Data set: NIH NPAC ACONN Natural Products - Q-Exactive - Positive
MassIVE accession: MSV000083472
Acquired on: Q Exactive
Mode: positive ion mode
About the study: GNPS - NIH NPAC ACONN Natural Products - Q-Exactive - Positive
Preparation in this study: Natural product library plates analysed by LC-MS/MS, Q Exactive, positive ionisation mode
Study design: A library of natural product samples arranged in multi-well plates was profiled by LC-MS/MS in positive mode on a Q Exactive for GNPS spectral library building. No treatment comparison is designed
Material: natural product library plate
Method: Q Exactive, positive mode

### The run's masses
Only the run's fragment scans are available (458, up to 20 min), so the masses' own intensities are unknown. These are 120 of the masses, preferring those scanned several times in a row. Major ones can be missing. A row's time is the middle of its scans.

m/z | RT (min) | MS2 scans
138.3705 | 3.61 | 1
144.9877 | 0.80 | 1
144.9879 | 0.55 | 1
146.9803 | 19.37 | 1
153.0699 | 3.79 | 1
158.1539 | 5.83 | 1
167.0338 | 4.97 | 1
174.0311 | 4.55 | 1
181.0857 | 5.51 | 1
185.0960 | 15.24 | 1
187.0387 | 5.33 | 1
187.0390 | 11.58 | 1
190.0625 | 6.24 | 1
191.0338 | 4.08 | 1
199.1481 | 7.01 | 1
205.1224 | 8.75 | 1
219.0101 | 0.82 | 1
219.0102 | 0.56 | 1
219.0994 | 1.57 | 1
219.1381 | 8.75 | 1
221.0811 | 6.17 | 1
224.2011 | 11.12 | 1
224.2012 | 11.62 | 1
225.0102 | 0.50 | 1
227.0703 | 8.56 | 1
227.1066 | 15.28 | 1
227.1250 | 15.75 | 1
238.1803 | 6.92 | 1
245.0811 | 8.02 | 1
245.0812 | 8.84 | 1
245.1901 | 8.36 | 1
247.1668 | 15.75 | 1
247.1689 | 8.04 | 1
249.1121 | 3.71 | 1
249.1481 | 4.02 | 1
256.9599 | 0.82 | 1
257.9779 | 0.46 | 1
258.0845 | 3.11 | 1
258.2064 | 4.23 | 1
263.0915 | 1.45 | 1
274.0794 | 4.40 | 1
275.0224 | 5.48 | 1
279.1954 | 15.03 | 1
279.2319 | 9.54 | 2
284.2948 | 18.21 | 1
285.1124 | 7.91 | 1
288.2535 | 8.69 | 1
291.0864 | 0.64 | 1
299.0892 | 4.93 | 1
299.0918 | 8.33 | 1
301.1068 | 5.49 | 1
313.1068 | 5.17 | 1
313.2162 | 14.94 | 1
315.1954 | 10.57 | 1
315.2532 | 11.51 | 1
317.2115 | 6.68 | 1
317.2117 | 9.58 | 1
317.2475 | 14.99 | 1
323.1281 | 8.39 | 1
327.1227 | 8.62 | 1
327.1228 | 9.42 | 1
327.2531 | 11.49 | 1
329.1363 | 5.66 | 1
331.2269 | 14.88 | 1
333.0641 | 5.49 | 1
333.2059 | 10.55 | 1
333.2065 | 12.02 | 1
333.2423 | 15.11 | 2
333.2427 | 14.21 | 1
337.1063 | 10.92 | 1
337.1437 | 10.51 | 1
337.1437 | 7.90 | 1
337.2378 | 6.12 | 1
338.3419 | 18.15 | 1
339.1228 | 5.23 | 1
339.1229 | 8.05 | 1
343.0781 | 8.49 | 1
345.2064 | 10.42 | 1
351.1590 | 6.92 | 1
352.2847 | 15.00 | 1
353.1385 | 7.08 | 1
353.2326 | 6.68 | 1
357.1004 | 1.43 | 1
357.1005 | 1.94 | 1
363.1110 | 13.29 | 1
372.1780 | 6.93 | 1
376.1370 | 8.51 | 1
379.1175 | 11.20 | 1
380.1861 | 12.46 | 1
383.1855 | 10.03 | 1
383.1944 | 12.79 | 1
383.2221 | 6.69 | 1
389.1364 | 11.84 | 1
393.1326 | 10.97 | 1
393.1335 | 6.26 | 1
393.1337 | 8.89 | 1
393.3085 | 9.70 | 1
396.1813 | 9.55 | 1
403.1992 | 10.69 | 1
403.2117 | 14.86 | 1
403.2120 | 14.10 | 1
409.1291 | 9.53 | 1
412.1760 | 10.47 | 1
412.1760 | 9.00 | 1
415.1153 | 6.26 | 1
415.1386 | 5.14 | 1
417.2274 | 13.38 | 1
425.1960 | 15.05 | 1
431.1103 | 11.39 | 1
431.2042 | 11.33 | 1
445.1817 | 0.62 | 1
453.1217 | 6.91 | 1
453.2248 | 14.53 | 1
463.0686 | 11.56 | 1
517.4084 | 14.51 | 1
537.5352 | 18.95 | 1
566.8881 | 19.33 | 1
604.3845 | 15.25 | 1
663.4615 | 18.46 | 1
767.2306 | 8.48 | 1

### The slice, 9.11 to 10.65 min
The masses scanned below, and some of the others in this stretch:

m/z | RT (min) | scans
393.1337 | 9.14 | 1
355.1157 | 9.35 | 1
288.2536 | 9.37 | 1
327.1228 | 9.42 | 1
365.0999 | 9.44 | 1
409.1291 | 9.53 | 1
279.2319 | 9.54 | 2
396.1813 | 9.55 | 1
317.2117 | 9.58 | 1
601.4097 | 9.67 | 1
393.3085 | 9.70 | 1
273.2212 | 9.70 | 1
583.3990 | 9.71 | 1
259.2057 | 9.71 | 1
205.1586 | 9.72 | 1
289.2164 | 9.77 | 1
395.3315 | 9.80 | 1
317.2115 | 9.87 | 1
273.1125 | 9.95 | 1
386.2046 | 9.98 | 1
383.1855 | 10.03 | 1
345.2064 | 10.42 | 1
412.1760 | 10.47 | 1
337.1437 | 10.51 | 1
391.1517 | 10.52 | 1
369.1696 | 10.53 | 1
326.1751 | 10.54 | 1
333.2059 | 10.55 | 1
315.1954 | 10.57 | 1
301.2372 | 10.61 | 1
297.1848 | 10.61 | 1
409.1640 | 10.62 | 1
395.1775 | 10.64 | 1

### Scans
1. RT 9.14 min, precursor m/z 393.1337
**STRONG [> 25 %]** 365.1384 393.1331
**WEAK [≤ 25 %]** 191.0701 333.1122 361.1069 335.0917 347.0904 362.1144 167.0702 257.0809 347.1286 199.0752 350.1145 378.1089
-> Ion formula C23H21O6+; adduct and structure open. Likely class: Isoflavonoids.
Peaks:
  393.1331: precursor
  365.1384: C22H21O5+ (loss of CO)
  333.1122: C21H17O4+ (loss of C2H4O2)
  191.0701: C11H11O3+

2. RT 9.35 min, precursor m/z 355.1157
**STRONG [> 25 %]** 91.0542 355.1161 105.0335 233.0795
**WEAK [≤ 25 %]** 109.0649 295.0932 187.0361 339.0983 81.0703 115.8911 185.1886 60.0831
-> Best ion formula, uncertain: C18H20NaO6+.
Candidates for C18H20O6 [M+Na]+, with the chance of each:
  [(2R,3Z,5Z)-2,7-diacetyloxyhepta-3,5-dienyl] benzoate, CC(=O)OCC=CC=CC(COC(=O)c1ccccc1)OC(C)=O (0.16)
  CC(=O)OCC=CC=C(COC(C)=O)COC(=O)c1ccccc1 (0.06)
  not listed (0.78)
Peaks:
  355.1161: precursor
  295.0932: C16H16NaO4+ (loss of C2H4O2)
  187.0361: C9H8NaO3+
  109.0649: C7H9O+
  105.0335: C7H5O+
  91.0542: C7H7+
  81.0703: C6H9+

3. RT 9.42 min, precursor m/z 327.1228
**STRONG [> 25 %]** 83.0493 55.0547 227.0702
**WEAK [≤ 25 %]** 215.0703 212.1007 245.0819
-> Ion formula C19H19O5+; adduct and structure open. Likely class: Coumarins and derivatives.
Peaks:
  227.0702: C14H11O3+
  215.0703: C13H11O3+
  83.0493: C5H7O+
  55.0547: C4H7+

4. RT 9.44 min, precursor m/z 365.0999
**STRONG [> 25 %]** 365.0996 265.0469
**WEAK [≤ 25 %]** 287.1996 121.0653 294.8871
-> Ion C19H18NaO6+, likely [M+Na]+ of C19H18O6; structure open.
Candidates for C19H18O6 [M+Na]+, with the chance of each:
  CC=C(C)C(=O)OC1C(=O)c2c(ccc3ccc(=O)oc23)OC1(C)C (0.35)
  Scuteflorin a, CC(C)=CC(=O)OC1C(=O)c2cc3ccc(=O)oc3cc2OC1(C)C (0.05)
  Scuteflorin b, CC=C(C)C(=O)OC1C(=O)c2cc3ccc(=O)oc3cc2OC1(C)C (0.05)
  not listed (0.55)
Peaks:
  365.0996: precursor
  265.0469: C14H10NaO4+
  121.0653: C8H9O+

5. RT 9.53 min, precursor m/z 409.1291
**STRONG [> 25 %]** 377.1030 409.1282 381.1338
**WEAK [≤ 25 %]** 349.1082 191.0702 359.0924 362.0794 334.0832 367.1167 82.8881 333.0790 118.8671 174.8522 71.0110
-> Ion formula C23H21O7+; adduct and structure open.
Peaks:
  409.1282: precursor
  381.1338: C22H21O6+ (loss of CO)
  377.1030: C22H17O6+ (loss of CH4O)
  367.1167: C21H19O6+ (loss of C2H2O)
  359.0924: C22H15O5+
  349.1082: C21H17O5+ (loss of C2H4O2)
  191.0702: C11H11O3+

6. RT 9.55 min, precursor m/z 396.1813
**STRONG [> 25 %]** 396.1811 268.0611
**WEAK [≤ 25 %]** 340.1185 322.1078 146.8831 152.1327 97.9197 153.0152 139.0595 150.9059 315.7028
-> Ion C23H26NO5+, likely [M+H]+ of C23H25NO5; structure open. Likely class: Quinolines and derivatives.
Peaks:
  396.1811: precursor
  340.1185: C19H18NO5+ (loss of C4H8)
  322.1078: C19H16NO4+ (loss of C4H10O)
  268.0611: C15H10NO4+
  139.0595: C4H11O5+

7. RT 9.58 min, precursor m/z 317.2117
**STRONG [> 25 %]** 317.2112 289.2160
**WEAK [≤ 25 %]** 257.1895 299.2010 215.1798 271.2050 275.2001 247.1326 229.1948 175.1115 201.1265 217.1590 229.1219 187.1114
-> Ion formula C20H29O3+; adduct and structure open.
Peaks:
  317.2112: precursor
  299.2010: C20H27O2+ (loss of H2O)
  289.2160: C19H29O2+ (loss of CO)
  275.2001: C18H27O2+ (loss of C2H2O)
  271.2050: C19H27O+ (loss of CH2O2)
  257.1895: C18H25O+ (loss of C2H4O2)
  247.1326: C15H19O3+ (loss of C5H10)
  229.1948: C17H25+ (loss of C3H4O3)
  229.1219: C15H17O2+ (loss of C5H12O)
  217.1590: C15H21O+
  215.1798: C16H23+
  201.1265: C14H17O+
  187.1114: C13H15O+
  175.1115: C12H15O+

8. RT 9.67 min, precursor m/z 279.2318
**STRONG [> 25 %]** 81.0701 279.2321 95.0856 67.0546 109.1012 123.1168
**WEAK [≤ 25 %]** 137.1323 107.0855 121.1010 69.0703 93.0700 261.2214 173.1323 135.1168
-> Ion formula C18H31O2+; adduct and structure open. Likely class: Fatty Acyls.
Peaks:
  279.2321: precursor
  261.2214: C18H29O+ (loss of H2O)
  137.1323: C10H17+
  135.1168: C10H15+
  123.1168: C9H15+
  121.1010: C9H13+
  109.1012: C8H13+
  107.0855: C8H11+
  95.0856: C7H11+
  93.0700: C7H9+
  81.0701: C6H9+
  69.0703: C5H9+
  67.0546: C5H7+

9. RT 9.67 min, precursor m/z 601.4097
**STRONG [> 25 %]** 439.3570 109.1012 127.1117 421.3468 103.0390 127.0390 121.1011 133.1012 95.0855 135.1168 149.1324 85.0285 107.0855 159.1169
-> Ion formula C36H57O7+; adduct and structure open.
Peaks:
  439.3570: C30H47O2+
  421.3468: C30H45O+
  159.1169: C12H15+
  149.1324: C11H17+
  135.1168: C10H15+
  133.1012: C10H13+
  127.1117: C8H15O+
  127.0390: C6H7O3+
  121.1011: C9H13+
  109.1012: C8H13+
  107.0855: C8H11+
  103.0390: C4H7O3+
  95.0855: C7H11+
  85.0285: C4H5O2+

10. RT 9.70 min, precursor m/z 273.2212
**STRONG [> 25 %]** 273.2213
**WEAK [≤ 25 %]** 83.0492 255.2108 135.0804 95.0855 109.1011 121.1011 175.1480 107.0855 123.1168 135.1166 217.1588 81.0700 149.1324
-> Ion formula C19H29O+; adduct and structure open.
Peaks:
  273.2213: precursor
  255.2108: C19H27+ (loss of H2O)
  217.1588: C15H21O+ (loss of C4H8)
  175.1480: C13H19+ (loss of C6H10O)
  149.1324: C11H17+
  135.1166: C10H15+
  135.0804: C9H11O+
  123.1168: C9H15+
  121.1011: C9H13+
  109.1011: C8H13+
  107.0855: C8H11+
  95.0855: C7H11+
  83.0492: C5H7O+
  81.0700: C6H9+

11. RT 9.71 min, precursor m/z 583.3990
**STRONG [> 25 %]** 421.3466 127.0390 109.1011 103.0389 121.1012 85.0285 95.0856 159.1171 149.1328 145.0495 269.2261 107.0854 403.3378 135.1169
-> Best ion formula, uncertain: C36H55O6+.
Peaks:
  421.3466: C30H45O+
  269.2261: C20H29+
  159.1171: C12H15+
  149.1328: C11H17+
  145.0495: C6H9O4+
  135.1169: C10H15+
  127.0390: C6H7O3+
  121.1012: C9H13+
  109.1011: C8H13+
  107.0854: C8H11+
  103.0389: C4H7O3+
  95.0856: C7H11+
  85.0285: C4H5O2+

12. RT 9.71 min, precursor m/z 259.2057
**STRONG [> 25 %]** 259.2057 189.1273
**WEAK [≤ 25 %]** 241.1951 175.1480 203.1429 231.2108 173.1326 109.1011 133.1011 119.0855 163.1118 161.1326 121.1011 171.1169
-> Ion formula C18H27O+; adduct and structure open.
Peaks:
  259.2057: precursor
  241.1951: C18H25+ (loss of H2O)
  231.2108: C17H27+ (loss of CO)
  203.1429: C14H19O+ (loss of C4H8)
  189.1273: C13H17O+ (loss of C5H10)
  175.1480: C13H19+ (loss of C5H8O)
  173.1326: C13H17+ (loss of C5H10O)
  171.1169: C13H15+ (loss of C5H12O)
  163.1118: C11H15O+ (loss of C7H12)
  161.1326: C12H17+ (loss of C6H10O)
  133.1011: C10H13+
  121.1011: C9H13+
  119.0855: C9H11+
  109.1011: C8H13+

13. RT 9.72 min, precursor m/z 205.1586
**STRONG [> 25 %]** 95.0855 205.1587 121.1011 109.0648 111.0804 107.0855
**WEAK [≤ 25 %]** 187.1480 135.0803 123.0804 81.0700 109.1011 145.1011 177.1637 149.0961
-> Ion formula C14H21O+; adduct and structure open.
Peaks:
  205.1587: precursor
  187.1480: C14H19+ (loss of H2O)
  177.1637: C13H21+ (loss of CO)
  149.0961: C10H13O+ (loss of C4H8)
  145.1011: C11H13+ (loss of C3H8O)
  135.0803: C9H11O+ (loss of C5H10)
  123.0804: C8H11O+ (loss of C6H10)
  121.1011: C9H13+ (loss of C5H8O)
  111.0804: C7H11O+ (loss of C7H10)
  109.1011: C8H13+ (loss of C6H8O)
  109.0648: C7H9O+ (loss of C7H12)
  107.0855: C8H11+ (loss of C6H10O)
  95.0855: C7H11+
  81.0700: C6H9+

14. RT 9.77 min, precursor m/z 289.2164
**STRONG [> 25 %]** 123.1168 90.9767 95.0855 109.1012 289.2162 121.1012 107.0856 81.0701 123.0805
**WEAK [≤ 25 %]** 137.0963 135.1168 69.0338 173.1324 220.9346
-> Ion formula C19H29O2+; adduct and structure open.
Candidates, with the chance of each:
  CC1=CCC(=O)C(C)=CC2C(CCCCC(=O)C1)C2(C)C as [M+H]+ (0.06)
  C=C(C=O)CCC1(C)C(C)CCC2(C)C(C)=CC(=O)CC21 as [M+H]+ (0.06)
  CC(CCC1=CC(=O)CC2C(C)(C)CCCC12C)CC(=O)O as [M+H-H2O]+ (0.05)
  C=C1CCC2C(C)(C)CCCC2(C)C1CC=C(C=O)C=O as [M+H]+ (0.04)
  not listed (0.79)
Peaks:
  289.2162: precursor
  173.1324: C13H17+
  137.0963: C9H13O+
  135.1168: C10H15+
  123.1168: C9H15+
  123.0805: C8H11O+
  121.1012: C9H13+
  109.1012: C8H13+
  107.0856: C8H11+
  95.0855: C7H11+
  81.0701: C6H9+
  69.0338: C4H5O+

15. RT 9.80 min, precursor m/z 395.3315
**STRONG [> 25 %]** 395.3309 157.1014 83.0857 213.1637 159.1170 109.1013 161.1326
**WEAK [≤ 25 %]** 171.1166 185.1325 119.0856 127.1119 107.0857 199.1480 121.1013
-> Best ion formula, uncertain: C28H43O+. Likely class: Steroids and steroid derivatives.
Candidates, with the chance of each:
  1alpha-hydroxyvitamin D2, C=C1C(=CC=C2CCCC3(C)C2CCC3C(C)C=CC(C)C(C)C)CC(O)CC1O as [M+H-H2O]+ (0.11)
  C=C(C=CC(C)C1CCC2C3=CC=C4CC(O)CCC4(C)C3CCC21C)CCC as [M+H]+ (0.07)
  CC(C)=C(C)C=CC(C)C1CCC2C3=CC=C4CC(O)CCC4(C)C3CCC21C as [M+H]+ (0.04)
  not listed (0.78)
Peaks:
  395.3309: precursor
  213.1637: C16H21+
  199.1480: C15H19+
  185.1325: C14H17+
  171.1166: C13H15+
  161.1326: C12H17+
  159.1170: C12H15+
  157.1014: C12H13+
  127.1119: C8H15O+
  121.1013: C9H13+
  119.0856: C9H11+
  109.1013: C8H13+
  107.0857: C8H11+
  83.0857: C6H11+

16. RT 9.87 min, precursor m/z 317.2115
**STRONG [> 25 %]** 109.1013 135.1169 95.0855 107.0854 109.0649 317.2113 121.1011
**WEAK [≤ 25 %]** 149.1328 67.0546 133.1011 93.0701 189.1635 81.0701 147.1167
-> Ion C20H29O3+, likely [M+H]+ of C20H28O3; structure open.
Candidates for C20H28O3 [M+H]+, with the chance of each:
  hydroxyretinoate, CC(C=CC1=C(C)C(O)CCC1(C)C)=CC=CC(C)=CC(=O)O (0.28)
  CC1CCC2(C)C(C=O)=CCCC2C1(C)CCC1=CC(=O)OC1 (0.07)
  CC1=CCCC2C1(C)CCC(C)C2(CCc1ccoc1)C(=O)O (0.04)
  CC1=CC(=O)OC1CC1(C)C(C)CCC2(C)C(C=O)=CCCC21 (0.03)
  not listed (0.58)
Peaks:
  317.2113: precursor
  189.1635: C14H21+
  149.1328: C11H17+
  147.1167: C11H15+
  135.1169: C10H15+
  133.1011: C10H13+
  121.1011: C9H13+
  109.1013: C8H13+
  109.0649: C7H9O+
  107.0854: C8H11+
  95.0855: C7H11+
  93.0701: C7H9+
  81.0701: C6H9+
  67.0546: C5H7+

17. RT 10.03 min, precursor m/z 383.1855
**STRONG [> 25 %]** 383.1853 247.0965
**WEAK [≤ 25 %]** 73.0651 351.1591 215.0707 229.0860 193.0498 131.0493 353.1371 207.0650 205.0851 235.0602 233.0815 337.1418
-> Ion formula C23H27O5+; adduct and structure open.
Peaks:
  383.1853: precursor
  351.1591: C22H23O4+ (loss of CH4O)
  247.0965: C14H15O4+
  215.0707: C13H11O3+
  73.0651: C4H9O+

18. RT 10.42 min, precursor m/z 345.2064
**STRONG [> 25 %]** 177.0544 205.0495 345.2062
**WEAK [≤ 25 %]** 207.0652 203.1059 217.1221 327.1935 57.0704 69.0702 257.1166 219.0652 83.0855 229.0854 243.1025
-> Ion formula C21H29O4+; adduct and structure open.
Peaks:
  345.2062: precursor
  257.1166: C16H17O3+ (loss of C5H12O)
  229.0854: C14H13O3+
  219.0652: C12H11O4+
  217.1221: C14H17O2+
  207.0652: C11H11O4+
  205.0495: C11H9O4+
  203.1059: C13H15O2+
  177.0544: C10H9O3+
  83.0855: C6H11+
  69.0702: C5H9+
  57.0704: C4H9+

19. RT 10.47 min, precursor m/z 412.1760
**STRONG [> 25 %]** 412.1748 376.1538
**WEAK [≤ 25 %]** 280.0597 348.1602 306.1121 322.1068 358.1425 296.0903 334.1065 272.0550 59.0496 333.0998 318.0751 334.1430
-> Ion C23H26NO6+, likely [M+H]+ of C23H25NO6; structure open. Likely class: Quinolines and derivatives.
Peaks:
  412.1748: precursor
  376.1538: C23H22NO4+ (loss of 2 H2O)
  358.1425: C23H20NO3+ (loss of 3 H2O)
  348.1602: C22H22NO3+ (loss of CH2O2 + H2O)
  334.1430: C21H20NO3+ (loss of C2H6O3)
  334.1065: C20H16NO4+
  333.0998: C20H15NO4+•
  322.1068: C19H16NO4+ (loss of C4H10O2)
  306.1121: C19H16NO3+
  280.0597: C16H10NO4+
  272.0550: C14H10NO5+
  59.0496: C3H7O+

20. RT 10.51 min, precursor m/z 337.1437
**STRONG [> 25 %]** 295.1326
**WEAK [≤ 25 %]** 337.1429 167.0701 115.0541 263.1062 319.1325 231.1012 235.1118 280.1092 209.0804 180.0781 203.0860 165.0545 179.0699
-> Ion formula C21H21O4+; adduct and structure open.
Peaks:
  337.1429: precursor
  319.1325: C21H19O3+ (loss of H2O)
  295.1326: C19H19O3+ (loss of C2H2O)
  263.1062: C18H15O2+ (loss of C3H6O2)
  235.1118: C17H15O+
  231.1012: C14H15O3+
  167.0701: C9H11O3+
  115.0541: C9H7+

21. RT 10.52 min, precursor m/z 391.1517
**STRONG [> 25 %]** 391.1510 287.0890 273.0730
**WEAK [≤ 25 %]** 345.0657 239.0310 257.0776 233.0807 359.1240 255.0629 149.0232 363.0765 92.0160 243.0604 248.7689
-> Best ion formula, uncertain: C22H24NaO5+.
Peaks:
  391.1510: precursor
  287.0890: C14H16NaO5+
  273.0730: C13H14NaO5+
  257.0776: C13H14NaO4+
  255.0629: C13H12NaO4+
  239.0310: C12H8NaO4+
  233.0807: C13H13O4+
  149.0232: C8H5O3+

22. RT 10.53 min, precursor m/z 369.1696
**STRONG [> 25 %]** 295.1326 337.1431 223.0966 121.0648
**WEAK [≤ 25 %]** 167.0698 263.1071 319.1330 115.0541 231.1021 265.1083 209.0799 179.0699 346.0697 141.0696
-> Ion formula C22H25O5+; adduct and structure open.
Peaks:
  337.1431: C21H21O4+ (loss of CH4O)
  319.1330: C21H19O3+
  295.1326: C19H19O3+ (loss of C3H6O2)
  263.1071: C18H15O2+
  231.1021: C14H15O3+
  223.0966: C12H15O4+
  209.0799: C11H13O4+
  179.0699: C10H11O3+
  167.0698: C9H11O3+
  121.0648: C8H9O+
  115.0541: C9H7+

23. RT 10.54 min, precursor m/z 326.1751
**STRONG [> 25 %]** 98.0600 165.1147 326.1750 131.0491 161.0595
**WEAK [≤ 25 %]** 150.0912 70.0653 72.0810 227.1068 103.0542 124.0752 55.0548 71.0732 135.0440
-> Ion formula C20H24NO3+; adduct and structure open.
Peaks:
  326.1750: precursor
  227.1068: C15H15O2+ (loss of C5H9NO)
  165.1147: C10H15NO+•
  161.0595: C10H9O2+
  150.0912: C9H12NO+
  131.0491: C9H7O+
  124.0752: C7H10NO+
  103.0542: C8H7+
  98.0600: C5H8NO+
  72.0810: C4H10N+
  70.0653: C4H8N+
  55.0548: C4H7+

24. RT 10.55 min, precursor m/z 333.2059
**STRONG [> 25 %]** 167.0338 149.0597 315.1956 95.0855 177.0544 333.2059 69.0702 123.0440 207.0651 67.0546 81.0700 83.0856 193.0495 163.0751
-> Putatively 6,8-dihydroxy-3-(10-hydroxyundecyl)-3,4-dihydroisochromen-1-one (C20H30O5, [M+H-H2O]+): CC(O)CCCCCCCCCC1Cc2cc(O)cc(O)c2C(=O)O1 Chain, branch and double-bond positions are not determined.
Peaks:
  333.2059: precursor
  315.1956: C20H27O3+ (loss of H2O)
  207.0651: C11H11O4+
  193.0495: C10H9O4+
  177.0544: C10H9O3+
  167.0338: C8H7O4+
  163.0751: C10H11O2+
  149.0597: C9H9O2+
  123.0440: C7H7O2+
  95.0855: C7H11+
  83.0856: C6H11+
  81.0700: C6H9+
  69.0702: C5H9+
  67.0546: C5H7+

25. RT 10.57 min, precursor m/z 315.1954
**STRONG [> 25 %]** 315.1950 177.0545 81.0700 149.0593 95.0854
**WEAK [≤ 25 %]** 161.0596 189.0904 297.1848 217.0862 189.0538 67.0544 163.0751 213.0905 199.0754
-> Appears at about the same time as scan 24, and together they fit one molecule, C20H30O5, as [M+H-H2O]+ there and [M+H-2H2O]+ here. The ion is then C20H27O3+.
Peaks:
  315.1950: precursor
  297.1848: C20H25O2+ (loss of H2O)
  217.0862: C13H13O3+ (loss of C7H14)
  213.0905: C14H13O2+
  199.0754: C13H11O2+
  189.0904: C12H13O2+
  189.0538: C11H9O3+
  177.0545: C10H9O3+
  163.0751: C10H11O2+
  161.0596: C10H9O2+
  149.0593: C9H9O2+
  95.0854: C7H11+
  81.0700: C6H9+
  67.0544: C5H7+

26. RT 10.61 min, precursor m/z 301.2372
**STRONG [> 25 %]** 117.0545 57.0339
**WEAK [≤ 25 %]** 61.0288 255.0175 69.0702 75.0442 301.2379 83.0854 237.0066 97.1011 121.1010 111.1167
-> Ion C17H33O4+, likely [M+H]+ of C17H32O4; structure open.
Candidates for C17H32O4 [M+H]+, with the chance of each:
  CCCCCCCCCCCC1OCC2OCC(O)C2O1 (0.12)
  CCCCCCCCCCCC1OCC(COC(C)=O)O1 (in silico) (0.04)
  not listed (0.84)
Peaks:
  301.2379: precursor
  117.0545: C5H9O3+
  61.0288: C2H5O2+
  57.0339: C3H5O+

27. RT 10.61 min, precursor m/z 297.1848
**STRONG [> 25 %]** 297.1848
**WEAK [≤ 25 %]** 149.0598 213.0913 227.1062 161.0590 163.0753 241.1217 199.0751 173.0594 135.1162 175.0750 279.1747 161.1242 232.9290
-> Ion formula C20H25O2+; adduct and structure open.
Peaks:
  297.1848: precursor
  279.1747: C20H23O+ (loss of H2O)
  241.1217: C16H17O2+ (loss of C4H8)
  227.1062: C15H15O2+ (loss of C5H10)
  213.0913: C14H13O2+ (loss of C6H12)
  199.0751: C13H11O2+ (loss of C7H14)
  175.0750: C11H11O2+
  173.0594: C11H9O2+
  163.0753: C10H11O2+
  161.0590: C10H9O2+
  149.0598: C9H9O2+
  135.1162: C10H15+

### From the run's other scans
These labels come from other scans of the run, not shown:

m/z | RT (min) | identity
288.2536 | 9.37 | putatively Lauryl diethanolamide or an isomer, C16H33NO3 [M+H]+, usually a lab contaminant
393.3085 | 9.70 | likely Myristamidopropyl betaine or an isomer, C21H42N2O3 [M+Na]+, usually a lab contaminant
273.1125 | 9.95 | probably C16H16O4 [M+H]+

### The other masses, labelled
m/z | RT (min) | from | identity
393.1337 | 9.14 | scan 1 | C23H21O6+
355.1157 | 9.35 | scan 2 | tentatively C18H20NaO6+
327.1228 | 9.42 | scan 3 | C19H19O5+
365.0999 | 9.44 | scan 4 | probably C19H18O6 [M+Na]+
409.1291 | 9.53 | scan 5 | C23H21O7+
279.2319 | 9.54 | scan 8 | C18H31O2+
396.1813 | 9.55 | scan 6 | probably C23H25NO5 [M+H]+
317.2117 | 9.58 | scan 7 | C20H29O3+
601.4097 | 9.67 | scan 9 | C36H57O7+
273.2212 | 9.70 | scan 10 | C19H29O+
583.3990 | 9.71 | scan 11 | tentatively C36H55O6+
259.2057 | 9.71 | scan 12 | C18H27O+
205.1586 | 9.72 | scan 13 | C14H21O+
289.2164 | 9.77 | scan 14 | C19H29O2+
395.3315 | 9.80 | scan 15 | tentatively C28H43O+
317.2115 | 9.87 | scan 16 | probably C20H28O3 [M+H]+
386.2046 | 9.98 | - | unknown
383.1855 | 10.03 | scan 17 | C23H27O5+
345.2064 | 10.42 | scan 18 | C21H29O4+
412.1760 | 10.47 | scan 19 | probably C23H25NO6 [M+H]+
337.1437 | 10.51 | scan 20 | C21H21O4+
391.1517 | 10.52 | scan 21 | tentatively C22H24NaO5+
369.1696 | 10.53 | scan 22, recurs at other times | C22H25O5+ (perhaps background, or a peak's tail)
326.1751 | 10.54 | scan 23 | C20H24NO3+
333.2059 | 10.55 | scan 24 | putatively 6,8-dihydroxy-3-(10-hydroxyundecyl)-3,4-dihydroisochromen-1-one or an isomer, C20H30O5 [M+H-H2O]+
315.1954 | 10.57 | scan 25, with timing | probably [M+H-2H2O]+ of the molecule that gives 333.2059 (C20H30O5)
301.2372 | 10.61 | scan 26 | probably C17H32O4 [M+H]+
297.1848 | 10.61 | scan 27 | C20H25O2+
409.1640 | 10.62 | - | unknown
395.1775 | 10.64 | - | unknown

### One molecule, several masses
- At 10.55 min, 2 masses probably come from one molecule, putatively 6,8-dihydroxy-3-(10-hydroxyundecyl)-3,4-dihydroisochromen-1-one or an isomer (C20H30O5): 333.2059 [M+H-H2O]+ and 315.1954 [M+H-2H2O]+.